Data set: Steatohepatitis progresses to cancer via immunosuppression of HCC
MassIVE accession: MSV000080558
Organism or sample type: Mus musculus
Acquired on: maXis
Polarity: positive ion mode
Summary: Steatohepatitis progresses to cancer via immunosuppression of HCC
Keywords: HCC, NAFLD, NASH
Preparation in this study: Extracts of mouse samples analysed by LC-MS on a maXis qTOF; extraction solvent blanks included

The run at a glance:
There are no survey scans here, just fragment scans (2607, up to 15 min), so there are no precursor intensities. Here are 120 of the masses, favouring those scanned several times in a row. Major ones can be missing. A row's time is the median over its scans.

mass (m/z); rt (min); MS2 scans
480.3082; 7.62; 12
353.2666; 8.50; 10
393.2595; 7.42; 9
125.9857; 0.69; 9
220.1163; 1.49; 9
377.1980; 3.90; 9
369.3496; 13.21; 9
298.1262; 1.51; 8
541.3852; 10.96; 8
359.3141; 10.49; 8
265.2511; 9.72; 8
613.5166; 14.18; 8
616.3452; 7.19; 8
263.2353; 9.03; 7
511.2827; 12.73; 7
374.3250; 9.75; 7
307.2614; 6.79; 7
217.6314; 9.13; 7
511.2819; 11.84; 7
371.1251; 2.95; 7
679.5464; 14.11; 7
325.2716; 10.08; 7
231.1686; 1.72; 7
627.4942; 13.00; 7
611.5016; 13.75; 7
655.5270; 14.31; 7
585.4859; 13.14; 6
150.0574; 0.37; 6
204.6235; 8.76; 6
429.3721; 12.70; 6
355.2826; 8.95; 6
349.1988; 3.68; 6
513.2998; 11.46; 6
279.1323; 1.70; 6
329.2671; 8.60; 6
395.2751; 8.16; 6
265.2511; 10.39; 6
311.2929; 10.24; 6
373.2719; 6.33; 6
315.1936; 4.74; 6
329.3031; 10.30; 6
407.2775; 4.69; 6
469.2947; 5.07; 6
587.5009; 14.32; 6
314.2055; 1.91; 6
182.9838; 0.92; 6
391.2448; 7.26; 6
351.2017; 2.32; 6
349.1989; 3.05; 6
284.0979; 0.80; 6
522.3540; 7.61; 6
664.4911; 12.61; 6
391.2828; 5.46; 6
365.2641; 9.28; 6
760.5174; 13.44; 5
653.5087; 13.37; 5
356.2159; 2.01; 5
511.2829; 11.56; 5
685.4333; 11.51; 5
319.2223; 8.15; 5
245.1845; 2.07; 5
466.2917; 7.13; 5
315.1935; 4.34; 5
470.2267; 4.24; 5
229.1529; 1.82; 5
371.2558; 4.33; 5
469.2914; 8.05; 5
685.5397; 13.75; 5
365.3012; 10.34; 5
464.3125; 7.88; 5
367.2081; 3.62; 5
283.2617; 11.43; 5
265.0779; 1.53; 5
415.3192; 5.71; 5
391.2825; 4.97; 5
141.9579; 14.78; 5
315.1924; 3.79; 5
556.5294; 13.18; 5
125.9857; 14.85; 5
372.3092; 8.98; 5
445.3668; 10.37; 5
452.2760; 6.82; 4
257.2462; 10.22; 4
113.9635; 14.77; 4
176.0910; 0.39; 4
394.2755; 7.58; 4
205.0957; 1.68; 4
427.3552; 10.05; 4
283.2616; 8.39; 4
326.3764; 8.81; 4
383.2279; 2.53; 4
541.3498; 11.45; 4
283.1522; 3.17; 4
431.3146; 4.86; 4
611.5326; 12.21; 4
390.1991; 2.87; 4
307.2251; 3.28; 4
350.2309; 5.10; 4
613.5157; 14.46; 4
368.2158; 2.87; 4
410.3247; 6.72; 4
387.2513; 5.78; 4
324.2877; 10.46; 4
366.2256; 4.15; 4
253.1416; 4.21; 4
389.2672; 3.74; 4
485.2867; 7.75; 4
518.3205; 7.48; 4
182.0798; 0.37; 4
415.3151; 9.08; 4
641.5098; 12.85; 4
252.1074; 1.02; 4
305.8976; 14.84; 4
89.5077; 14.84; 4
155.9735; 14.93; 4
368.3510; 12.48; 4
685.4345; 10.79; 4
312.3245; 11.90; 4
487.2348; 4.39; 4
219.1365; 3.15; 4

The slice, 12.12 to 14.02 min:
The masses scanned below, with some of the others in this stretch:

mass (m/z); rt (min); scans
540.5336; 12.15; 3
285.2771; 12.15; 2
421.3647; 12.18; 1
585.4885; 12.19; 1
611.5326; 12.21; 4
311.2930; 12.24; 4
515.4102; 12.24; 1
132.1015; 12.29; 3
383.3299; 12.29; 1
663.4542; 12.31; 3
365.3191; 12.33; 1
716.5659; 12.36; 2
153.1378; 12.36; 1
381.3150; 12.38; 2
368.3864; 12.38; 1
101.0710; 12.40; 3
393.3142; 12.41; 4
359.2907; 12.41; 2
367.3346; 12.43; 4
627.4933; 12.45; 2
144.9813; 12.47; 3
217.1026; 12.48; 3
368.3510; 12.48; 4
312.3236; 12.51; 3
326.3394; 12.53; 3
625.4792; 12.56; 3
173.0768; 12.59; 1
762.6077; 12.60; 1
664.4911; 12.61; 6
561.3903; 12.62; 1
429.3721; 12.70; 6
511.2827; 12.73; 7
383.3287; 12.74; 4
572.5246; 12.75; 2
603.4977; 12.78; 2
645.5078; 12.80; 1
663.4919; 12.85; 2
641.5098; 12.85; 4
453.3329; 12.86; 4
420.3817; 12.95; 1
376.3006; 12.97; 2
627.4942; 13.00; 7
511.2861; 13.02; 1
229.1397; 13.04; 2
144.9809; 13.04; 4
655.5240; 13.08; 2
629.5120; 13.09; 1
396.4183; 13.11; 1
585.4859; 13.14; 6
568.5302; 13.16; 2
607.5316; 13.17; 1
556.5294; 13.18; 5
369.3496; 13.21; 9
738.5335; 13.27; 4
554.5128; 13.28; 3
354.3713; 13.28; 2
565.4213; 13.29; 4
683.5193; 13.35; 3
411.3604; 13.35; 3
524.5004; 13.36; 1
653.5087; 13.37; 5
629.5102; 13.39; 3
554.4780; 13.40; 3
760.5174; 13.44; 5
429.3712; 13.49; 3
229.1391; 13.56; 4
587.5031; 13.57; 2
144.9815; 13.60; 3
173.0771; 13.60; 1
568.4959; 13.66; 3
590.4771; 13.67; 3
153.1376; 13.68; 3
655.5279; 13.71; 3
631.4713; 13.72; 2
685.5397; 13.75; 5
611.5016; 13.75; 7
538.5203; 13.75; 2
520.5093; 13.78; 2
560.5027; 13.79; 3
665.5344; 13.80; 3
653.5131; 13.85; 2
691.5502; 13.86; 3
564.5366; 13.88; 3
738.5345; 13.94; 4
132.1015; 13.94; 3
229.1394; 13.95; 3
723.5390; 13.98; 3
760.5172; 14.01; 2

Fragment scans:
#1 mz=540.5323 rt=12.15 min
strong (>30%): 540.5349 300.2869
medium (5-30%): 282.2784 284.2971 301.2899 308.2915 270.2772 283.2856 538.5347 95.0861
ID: Ion formula probably C34H70NO3+. This scan alone may not settle the call.

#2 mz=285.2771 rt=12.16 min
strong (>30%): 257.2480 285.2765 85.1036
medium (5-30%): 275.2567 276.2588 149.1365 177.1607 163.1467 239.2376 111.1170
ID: Tentatively ethyl hexadecanoate, CCCCCCCCCCCCCCCC(=O)OCC or a related isomer (C18H36O2, [M+H]+).
Peak formulas, by exact mass: 285.2765 C18H37O2+ (precursor); 257.2480 C16H33O2+ (C2H4 lost); 239.2376 C16H31O+ (C2H6O lost); 111.1170 C8H15+

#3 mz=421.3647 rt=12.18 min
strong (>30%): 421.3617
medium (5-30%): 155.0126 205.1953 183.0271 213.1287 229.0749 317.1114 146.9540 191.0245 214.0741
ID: Ion formula probably C27H49O3+.

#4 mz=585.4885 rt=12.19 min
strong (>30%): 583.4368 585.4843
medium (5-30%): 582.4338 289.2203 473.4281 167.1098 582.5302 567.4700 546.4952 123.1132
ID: Ion formula probably C38H65O4+. This scan alone may not settle the call. Some main peaks are unassigned, so the spectrum may be mixed.

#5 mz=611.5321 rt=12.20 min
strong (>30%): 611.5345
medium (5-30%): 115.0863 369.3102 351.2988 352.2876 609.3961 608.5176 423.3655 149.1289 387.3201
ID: Tentatively NAOrn 15:0/16:0, CCCCCCCCCCCCCCC(=O)OC(CCCCCCCC)CCCCCCC(=O)NC(CCCN)C(=O)O or a related isomer (C36H70N2O5, [M+H]+).

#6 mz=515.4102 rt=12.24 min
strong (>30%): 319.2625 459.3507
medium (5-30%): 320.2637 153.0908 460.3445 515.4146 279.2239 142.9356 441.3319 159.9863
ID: Ion formula probably C33H55O4+. This scan alone may not settle the call.

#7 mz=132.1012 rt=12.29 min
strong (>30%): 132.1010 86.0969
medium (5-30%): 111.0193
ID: [M+H]+ of C6H13NO2; probably Leucine, CC(C)CC(N)C(=O)O or a near isomer. Likely class: Carboxylic acids and derivatives.
Peak formulas, by exact mass: 132.1010 C6H14NO2+ (precursor); 86.0969 C5H12N+ (CH2O2 lost)

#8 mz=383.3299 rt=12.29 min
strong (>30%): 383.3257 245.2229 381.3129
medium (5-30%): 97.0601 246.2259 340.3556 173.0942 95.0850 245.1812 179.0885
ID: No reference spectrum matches. No confident formula.

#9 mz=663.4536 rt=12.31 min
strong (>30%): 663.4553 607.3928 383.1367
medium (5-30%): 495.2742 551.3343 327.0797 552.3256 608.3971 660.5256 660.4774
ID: C42H64O4P+; most likely C42H63O4P as [M+H]+. No structure assigned.

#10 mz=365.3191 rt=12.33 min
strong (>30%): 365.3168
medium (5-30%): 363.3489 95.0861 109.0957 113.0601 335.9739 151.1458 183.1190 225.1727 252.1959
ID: Ion formula probably C27H41+. This scan alone may not settle the call. Some main peaks are unassigned, so the spectrum may be mixed.

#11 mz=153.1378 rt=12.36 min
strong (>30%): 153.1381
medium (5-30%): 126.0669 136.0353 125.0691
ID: Ion formula probably C9H17N2+. This scan alone may not settle the call.

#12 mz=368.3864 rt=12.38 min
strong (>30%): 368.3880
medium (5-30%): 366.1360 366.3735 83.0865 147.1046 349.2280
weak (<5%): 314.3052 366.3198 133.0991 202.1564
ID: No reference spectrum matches. No confident formula. By mass alone: 83.0865 C6H11+.

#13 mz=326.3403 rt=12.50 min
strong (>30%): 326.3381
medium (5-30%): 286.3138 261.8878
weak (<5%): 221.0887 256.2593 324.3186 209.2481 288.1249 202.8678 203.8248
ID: Ion formula probably C21H44NO+. May be an in-source fragment.

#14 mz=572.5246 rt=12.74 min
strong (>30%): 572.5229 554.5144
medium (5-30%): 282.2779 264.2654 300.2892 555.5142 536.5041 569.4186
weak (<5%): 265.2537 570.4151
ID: A weak lead: Cer 34:0;O4, C34H69NO5, [M+H]+.
Peak formulas, by exact mass: 572.5229 C34H70NO5+ (precursor); 554.5144 C34H68NO4+ (H2O lost); 536.5041 C34H66NO3+ (2 H2O lost); 300.2892 C18H38NO2+; 282.2779 C18H36NO+; 265.2537 C18H33O+; 264.2654 C18H34N+

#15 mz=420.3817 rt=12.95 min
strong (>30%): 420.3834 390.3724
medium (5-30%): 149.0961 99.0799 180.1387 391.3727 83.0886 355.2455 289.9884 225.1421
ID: Ion formula probably C27H50NO2+.
Chance of each structure for C27H46O2 [M+NH4]+: 7alpha-Hydroxycholesterol, CC(C)CCCC(C)C1CCC2C3C(O)C=C4CC(O)CCC4(C)C3CCC12C 0.10; cholest-5-ene-3beta,24-diol, CC(C)C(O)CCC(C)C1CCC2C3CC=C4CC(O)CCC4(C)C3CCC12C 0.07; 25-Hydroxycholesterol, CC(CCCC(C)(C)O)C1CCC2C3CC=C4CC(O)CCC4(C)C3CCC12C 0.04; other 0.79
Peak formulas, by exact mass: 420.3834 C27H50NO2+ (precursor); 390.3724 C26H48NO+ (CH2O lost); 180.1387 C11H18NO+; 149.0961 C10H13O+; 99.0799 C6H11O+

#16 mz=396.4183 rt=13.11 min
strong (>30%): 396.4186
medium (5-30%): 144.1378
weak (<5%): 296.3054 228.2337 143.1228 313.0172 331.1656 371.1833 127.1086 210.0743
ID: Ion formula probably C26H54NO+.

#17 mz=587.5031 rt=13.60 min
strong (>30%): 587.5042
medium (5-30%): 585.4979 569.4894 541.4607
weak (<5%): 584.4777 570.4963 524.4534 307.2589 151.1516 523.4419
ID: Ion formula probably C38H67O4+. This scan alone may not settle the call.

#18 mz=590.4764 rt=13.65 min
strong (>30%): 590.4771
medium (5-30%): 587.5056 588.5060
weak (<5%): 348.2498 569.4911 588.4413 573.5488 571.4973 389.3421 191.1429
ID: Ion formula probably C36H64NO5+. This scan alone may not settle the call.

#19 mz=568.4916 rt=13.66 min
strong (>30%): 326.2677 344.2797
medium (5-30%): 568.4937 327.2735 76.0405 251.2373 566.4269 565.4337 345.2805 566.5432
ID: Tentatively CC(C)CCCCCCCCCCCC(=O)OC(CCCCCCCCCCCC(C)C)CC(=O)NCC(=O)O or a related isomer (C34H65NO5, [M+H]+).
Peak formulas, by exact mass: 568.4937 C34H66NO5+ (precursor); 344.2797 C19H38NO4+; 326.2677 C19H36NO3+; 251.2373 C17H31O+; 76.0405 C2H6NO2+

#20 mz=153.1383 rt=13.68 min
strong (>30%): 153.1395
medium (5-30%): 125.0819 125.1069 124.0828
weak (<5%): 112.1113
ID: Ion formula probably C9H17N2+.

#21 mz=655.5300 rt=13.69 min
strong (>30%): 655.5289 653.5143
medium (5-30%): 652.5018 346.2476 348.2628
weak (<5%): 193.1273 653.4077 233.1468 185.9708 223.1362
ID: Ion formula probably C42H71O5+. This scan alone may not settle the call.

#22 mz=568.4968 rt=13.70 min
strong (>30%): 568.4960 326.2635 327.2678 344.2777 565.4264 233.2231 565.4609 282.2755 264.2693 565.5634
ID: Ion formula probably C34H66NO5+. This scan alone may not settle the call. Some main peaks are unassigned, so the spectrum may be mixed.

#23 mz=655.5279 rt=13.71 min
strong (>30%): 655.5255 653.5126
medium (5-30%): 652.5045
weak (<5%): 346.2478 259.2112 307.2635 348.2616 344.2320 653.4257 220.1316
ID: Ion formula probably C42H71O5+. This scan alone may not settle the call.

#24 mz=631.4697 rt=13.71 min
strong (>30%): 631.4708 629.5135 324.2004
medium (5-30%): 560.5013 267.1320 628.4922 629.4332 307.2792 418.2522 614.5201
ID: Ion formula probably C40H64NaO4+. Another ion of the same compound would help confirm this.

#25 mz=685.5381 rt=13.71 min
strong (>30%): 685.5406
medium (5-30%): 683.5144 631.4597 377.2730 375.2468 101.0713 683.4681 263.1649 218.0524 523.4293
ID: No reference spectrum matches. No confident formula. By mass alone: 101.0713 C4H9N2O+.

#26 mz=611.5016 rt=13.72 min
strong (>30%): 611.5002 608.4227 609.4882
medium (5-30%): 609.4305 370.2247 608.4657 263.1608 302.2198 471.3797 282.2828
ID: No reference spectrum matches. No confident formula.

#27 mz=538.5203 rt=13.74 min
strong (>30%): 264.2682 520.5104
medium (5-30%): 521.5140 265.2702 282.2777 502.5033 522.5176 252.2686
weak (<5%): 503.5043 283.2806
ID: [M+H]+ of Cer 18:1;O2/16:0, C34H67NO3; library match, given at the level the spectrum supports. (ceramide).
Peak formulas, by exact mass: 520.5104 C34H66NO2+ (H2O lost); 282.2777 C18H36NO+; 264.2682 C18H34N+; 252.2686 C17H34N+

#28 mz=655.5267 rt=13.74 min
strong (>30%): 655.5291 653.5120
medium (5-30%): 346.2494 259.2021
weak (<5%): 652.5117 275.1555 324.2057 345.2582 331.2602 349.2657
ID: Ion formula probably C42H71O5+. This scan alone may not settle the call.

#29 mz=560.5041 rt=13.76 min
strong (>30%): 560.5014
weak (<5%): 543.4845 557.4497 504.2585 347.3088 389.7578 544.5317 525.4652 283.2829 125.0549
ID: Comes out with scan 27, and together they fit one molecule, C34H67NO3, as [M+H]+ there and [M+Na]+ here. Without that clue: Ion formula probably C36H66NO3+. This scan alone may not settle the call.

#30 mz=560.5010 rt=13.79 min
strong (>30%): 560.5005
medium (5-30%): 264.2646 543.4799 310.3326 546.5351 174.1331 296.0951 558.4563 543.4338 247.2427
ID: Comes out with scan 27, and the two masses fit one molecule, C34H67NO3, as [M+H]+ there and [M+Na]+ here. Going by this scan only: The ion is C36H66NO3+. This scan alone may not settle the call.

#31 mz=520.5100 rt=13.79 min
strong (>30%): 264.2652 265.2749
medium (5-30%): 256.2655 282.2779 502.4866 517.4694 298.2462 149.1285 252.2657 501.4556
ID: Appears at about the same time as scan 27, and the two masses fit one molecule, C34H67NO3, as [M+H]+ there and [M+H-H2O]+ here. From this scan alone: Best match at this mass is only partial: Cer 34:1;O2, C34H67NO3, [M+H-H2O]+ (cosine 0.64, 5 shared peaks). Tentative formulas, best first: C34H66NO2+ 0.28.

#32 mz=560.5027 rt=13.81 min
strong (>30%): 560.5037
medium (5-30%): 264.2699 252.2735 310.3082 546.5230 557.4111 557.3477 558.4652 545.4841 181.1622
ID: Appears at about the same time as scan 27, and the two masses fit one molecule, C34H67NO3, as [M+H]+ there and [M+Na]+ here. Without that clue: The ion is C36H66NO3+. This scan alone may not settle the call.

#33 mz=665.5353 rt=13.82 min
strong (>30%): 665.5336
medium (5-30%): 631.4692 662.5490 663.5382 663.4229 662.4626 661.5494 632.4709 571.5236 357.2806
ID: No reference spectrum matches. No confident formula.

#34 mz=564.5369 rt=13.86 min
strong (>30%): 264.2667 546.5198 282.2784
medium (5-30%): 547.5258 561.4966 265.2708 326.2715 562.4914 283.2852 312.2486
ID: A weak lead: Cer 36:2;O2, C36H69NO3, [M+H]+.
Peak formulas, by exact mass: 546.5198 C36H68NO2+ (H2O lost); 282.2784 C18H36NO+; 264.2667 C18H34N+

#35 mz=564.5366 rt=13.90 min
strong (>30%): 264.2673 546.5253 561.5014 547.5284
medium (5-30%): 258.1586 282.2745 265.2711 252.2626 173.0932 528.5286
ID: Probably Cer 36:2;O2, C36H69NO3, as [M+H]+.
Peak formulas, by exact mass: 546.5253 C36H68NO2+ (H2O lost); 264.2673 C18H34N+

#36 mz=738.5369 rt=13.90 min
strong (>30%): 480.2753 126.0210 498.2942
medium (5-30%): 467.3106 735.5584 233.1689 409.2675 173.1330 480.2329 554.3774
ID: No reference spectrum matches. No confident formula.

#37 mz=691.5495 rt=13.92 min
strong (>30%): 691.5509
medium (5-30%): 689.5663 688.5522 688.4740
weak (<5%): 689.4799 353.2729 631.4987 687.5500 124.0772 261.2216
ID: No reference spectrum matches. No confident formula.

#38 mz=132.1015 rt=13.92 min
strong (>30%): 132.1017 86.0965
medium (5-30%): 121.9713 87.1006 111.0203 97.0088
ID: Tentatively Leucine, CC(C)CC(N)C(=O)O or a related isomer (C6H13NO2, [M+H]+). Likely class: Carboxylic acids and derivatives. This scan alone may not settle the call.
Peak formulas, by exact mass: 132.1017 C6H14NO2+ (precursor); 86.0965 C5H12N+ (CH2O2 lost)

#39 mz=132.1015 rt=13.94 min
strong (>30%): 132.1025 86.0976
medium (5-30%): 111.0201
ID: [M+H]+ of C6H13NO2; probably Leucine, CC(C)CC(N)C(=O)O or a near isomer. Likely class: Carboxylic acids and derivatives.
Peak formulas, by exact mass: 132.1025 C6H14NO2+ (precursor); 86.0976 C5H12N+ (CH2O2 lost)

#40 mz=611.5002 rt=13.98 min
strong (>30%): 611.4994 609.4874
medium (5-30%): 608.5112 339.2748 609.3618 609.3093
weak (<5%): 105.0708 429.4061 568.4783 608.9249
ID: Ion formula probably C38H68NaO4+. Another ion of the same compound would help confirm this.

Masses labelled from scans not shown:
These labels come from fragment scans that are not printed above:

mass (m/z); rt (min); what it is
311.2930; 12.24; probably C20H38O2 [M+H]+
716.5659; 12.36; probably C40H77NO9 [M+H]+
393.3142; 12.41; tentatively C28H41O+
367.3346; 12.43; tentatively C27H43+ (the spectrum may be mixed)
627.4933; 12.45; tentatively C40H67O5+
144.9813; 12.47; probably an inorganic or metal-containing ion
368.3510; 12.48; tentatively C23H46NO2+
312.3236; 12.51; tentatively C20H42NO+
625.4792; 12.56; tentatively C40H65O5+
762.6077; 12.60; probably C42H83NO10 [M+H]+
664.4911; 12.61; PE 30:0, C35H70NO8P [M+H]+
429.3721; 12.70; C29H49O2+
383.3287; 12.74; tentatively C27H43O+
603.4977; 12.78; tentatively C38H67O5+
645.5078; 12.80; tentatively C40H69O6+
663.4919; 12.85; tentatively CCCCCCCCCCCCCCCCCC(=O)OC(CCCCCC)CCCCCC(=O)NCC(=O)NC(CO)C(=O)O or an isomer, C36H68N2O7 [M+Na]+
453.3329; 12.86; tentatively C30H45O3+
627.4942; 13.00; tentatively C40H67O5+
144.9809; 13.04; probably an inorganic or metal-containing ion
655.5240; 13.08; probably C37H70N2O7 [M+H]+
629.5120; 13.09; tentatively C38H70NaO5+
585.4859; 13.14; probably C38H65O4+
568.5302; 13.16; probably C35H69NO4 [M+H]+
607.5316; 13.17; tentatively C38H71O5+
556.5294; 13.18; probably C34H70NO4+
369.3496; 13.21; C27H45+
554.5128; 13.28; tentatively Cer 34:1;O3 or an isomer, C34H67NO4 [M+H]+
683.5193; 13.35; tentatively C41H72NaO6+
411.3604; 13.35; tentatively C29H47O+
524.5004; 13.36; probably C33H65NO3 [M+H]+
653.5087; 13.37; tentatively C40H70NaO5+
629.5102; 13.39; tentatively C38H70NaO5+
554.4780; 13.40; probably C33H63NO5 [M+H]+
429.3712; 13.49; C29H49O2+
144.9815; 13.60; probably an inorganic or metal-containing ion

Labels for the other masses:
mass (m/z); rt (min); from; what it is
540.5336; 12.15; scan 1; tentatively C34H70NO3+
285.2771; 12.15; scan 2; tentatively ethyl hexadecanoate or an isomer, C18H36O2 [M+H]+
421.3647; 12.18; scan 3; tentatively C27H49O3+
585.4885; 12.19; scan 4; tentatively C38H65O4+ (the spectrum may be mixed)
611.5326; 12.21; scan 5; tentatively NAOrn 15:0/16:0 or an isomer, C36H70N2O5 [M+H]+
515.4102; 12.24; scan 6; tentatively C33H55O4+
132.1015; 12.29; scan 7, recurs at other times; likely Leucine or an isomer, C6H13NO2 [M+H]+ (perhaps background, or a peak's tail)
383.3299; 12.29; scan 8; not assigned
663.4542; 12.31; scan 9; probably C42H63O4P [M+H]+
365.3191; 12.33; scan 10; tentatively C27H41+ (the spectrum may be mixed)
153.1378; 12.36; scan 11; tentatively C9H17N2+
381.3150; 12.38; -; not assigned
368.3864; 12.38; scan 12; not assigned
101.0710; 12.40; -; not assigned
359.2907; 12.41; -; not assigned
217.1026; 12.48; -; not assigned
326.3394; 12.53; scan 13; tentatively C21H44NO+
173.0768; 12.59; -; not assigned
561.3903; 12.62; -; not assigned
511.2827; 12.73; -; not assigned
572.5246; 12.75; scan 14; tentatively Cer 34:0;O4, C34H69NO5 [M+H]+
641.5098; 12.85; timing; probably [M+H]+ of the molecule that gives 663.4919 (C36H68N2O7)
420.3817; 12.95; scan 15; tentatively C27H50NO2+
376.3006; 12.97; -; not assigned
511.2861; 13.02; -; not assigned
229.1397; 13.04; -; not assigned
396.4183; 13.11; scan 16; tentatively C26H54NO+
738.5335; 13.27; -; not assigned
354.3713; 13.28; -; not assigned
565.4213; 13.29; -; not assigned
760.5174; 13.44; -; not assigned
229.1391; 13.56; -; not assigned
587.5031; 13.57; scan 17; tentatively C38H67O4+
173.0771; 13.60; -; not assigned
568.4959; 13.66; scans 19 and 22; tentatively CC(C)CCCCCCCCCCCC(=O)OC(CCCCCCCCCCCC(C)C)CC(=O)NCC(=O)O or an isomer, C34H65NO5 [M+H]+
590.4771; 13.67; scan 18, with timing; tentatively C36H64NO5+, though it may just be [M+Na]+ of the molecule that gives 568.4959 (C34H65NO5)
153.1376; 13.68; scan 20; tentatively C9H17N2+
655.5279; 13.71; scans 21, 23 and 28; tentatively C42H71O5+
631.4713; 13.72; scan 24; tentatively C40H64NaO4+
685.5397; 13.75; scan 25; not assigned
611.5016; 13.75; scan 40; tentatively C38H68NaO4+
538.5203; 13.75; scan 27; putatively Cer 18:1;O2/16:0, C34H67NO3 [M+H]+
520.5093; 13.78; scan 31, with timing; probably [M+H-H2O]+ of the molecule that gives 538.5203 (putatively Cer 18:1;O2/16:0)
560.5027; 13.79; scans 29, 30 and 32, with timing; tentatively C36H66NO3+, though it may just be [M+Na]+ of the molecule that gives 538.5203 (putatively Cer 18:1;O2/16:0)
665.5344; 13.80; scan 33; not assigned
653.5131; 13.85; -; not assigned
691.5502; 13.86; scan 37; not assigned
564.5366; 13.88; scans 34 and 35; likely Cer 36:2;O2, C36H69NO3 [M+H]+
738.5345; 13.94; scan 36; not assigned
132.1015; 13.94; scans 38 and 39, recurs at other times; likely Leucine or an isomer, C6H13NO2 [M+H]+ (perhaps background, or a peak's tail)
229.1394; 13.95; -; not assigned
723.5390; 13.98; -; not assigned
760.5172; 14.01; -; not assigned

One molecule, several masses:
- At 12.85 min, 2 masses probably come from one molecule, tentatively CCCCCCCCCCCCCCCCCC(=O)OC(CCCCCC)CCCCCC(=O)NCC(=O)NC(CO)C(=O)O or an isomer (C36H68N2O7): 663.4919 [M+Na]+ and 641.5098 [M+H]+.
- At 13.75 min, 2 masses probably come from one molecule, putatively Cer 18:1;O2/16:0 (C34H67NO3): 538.5203 [M+H]+ and 520.5093 [M+H-H2O]+.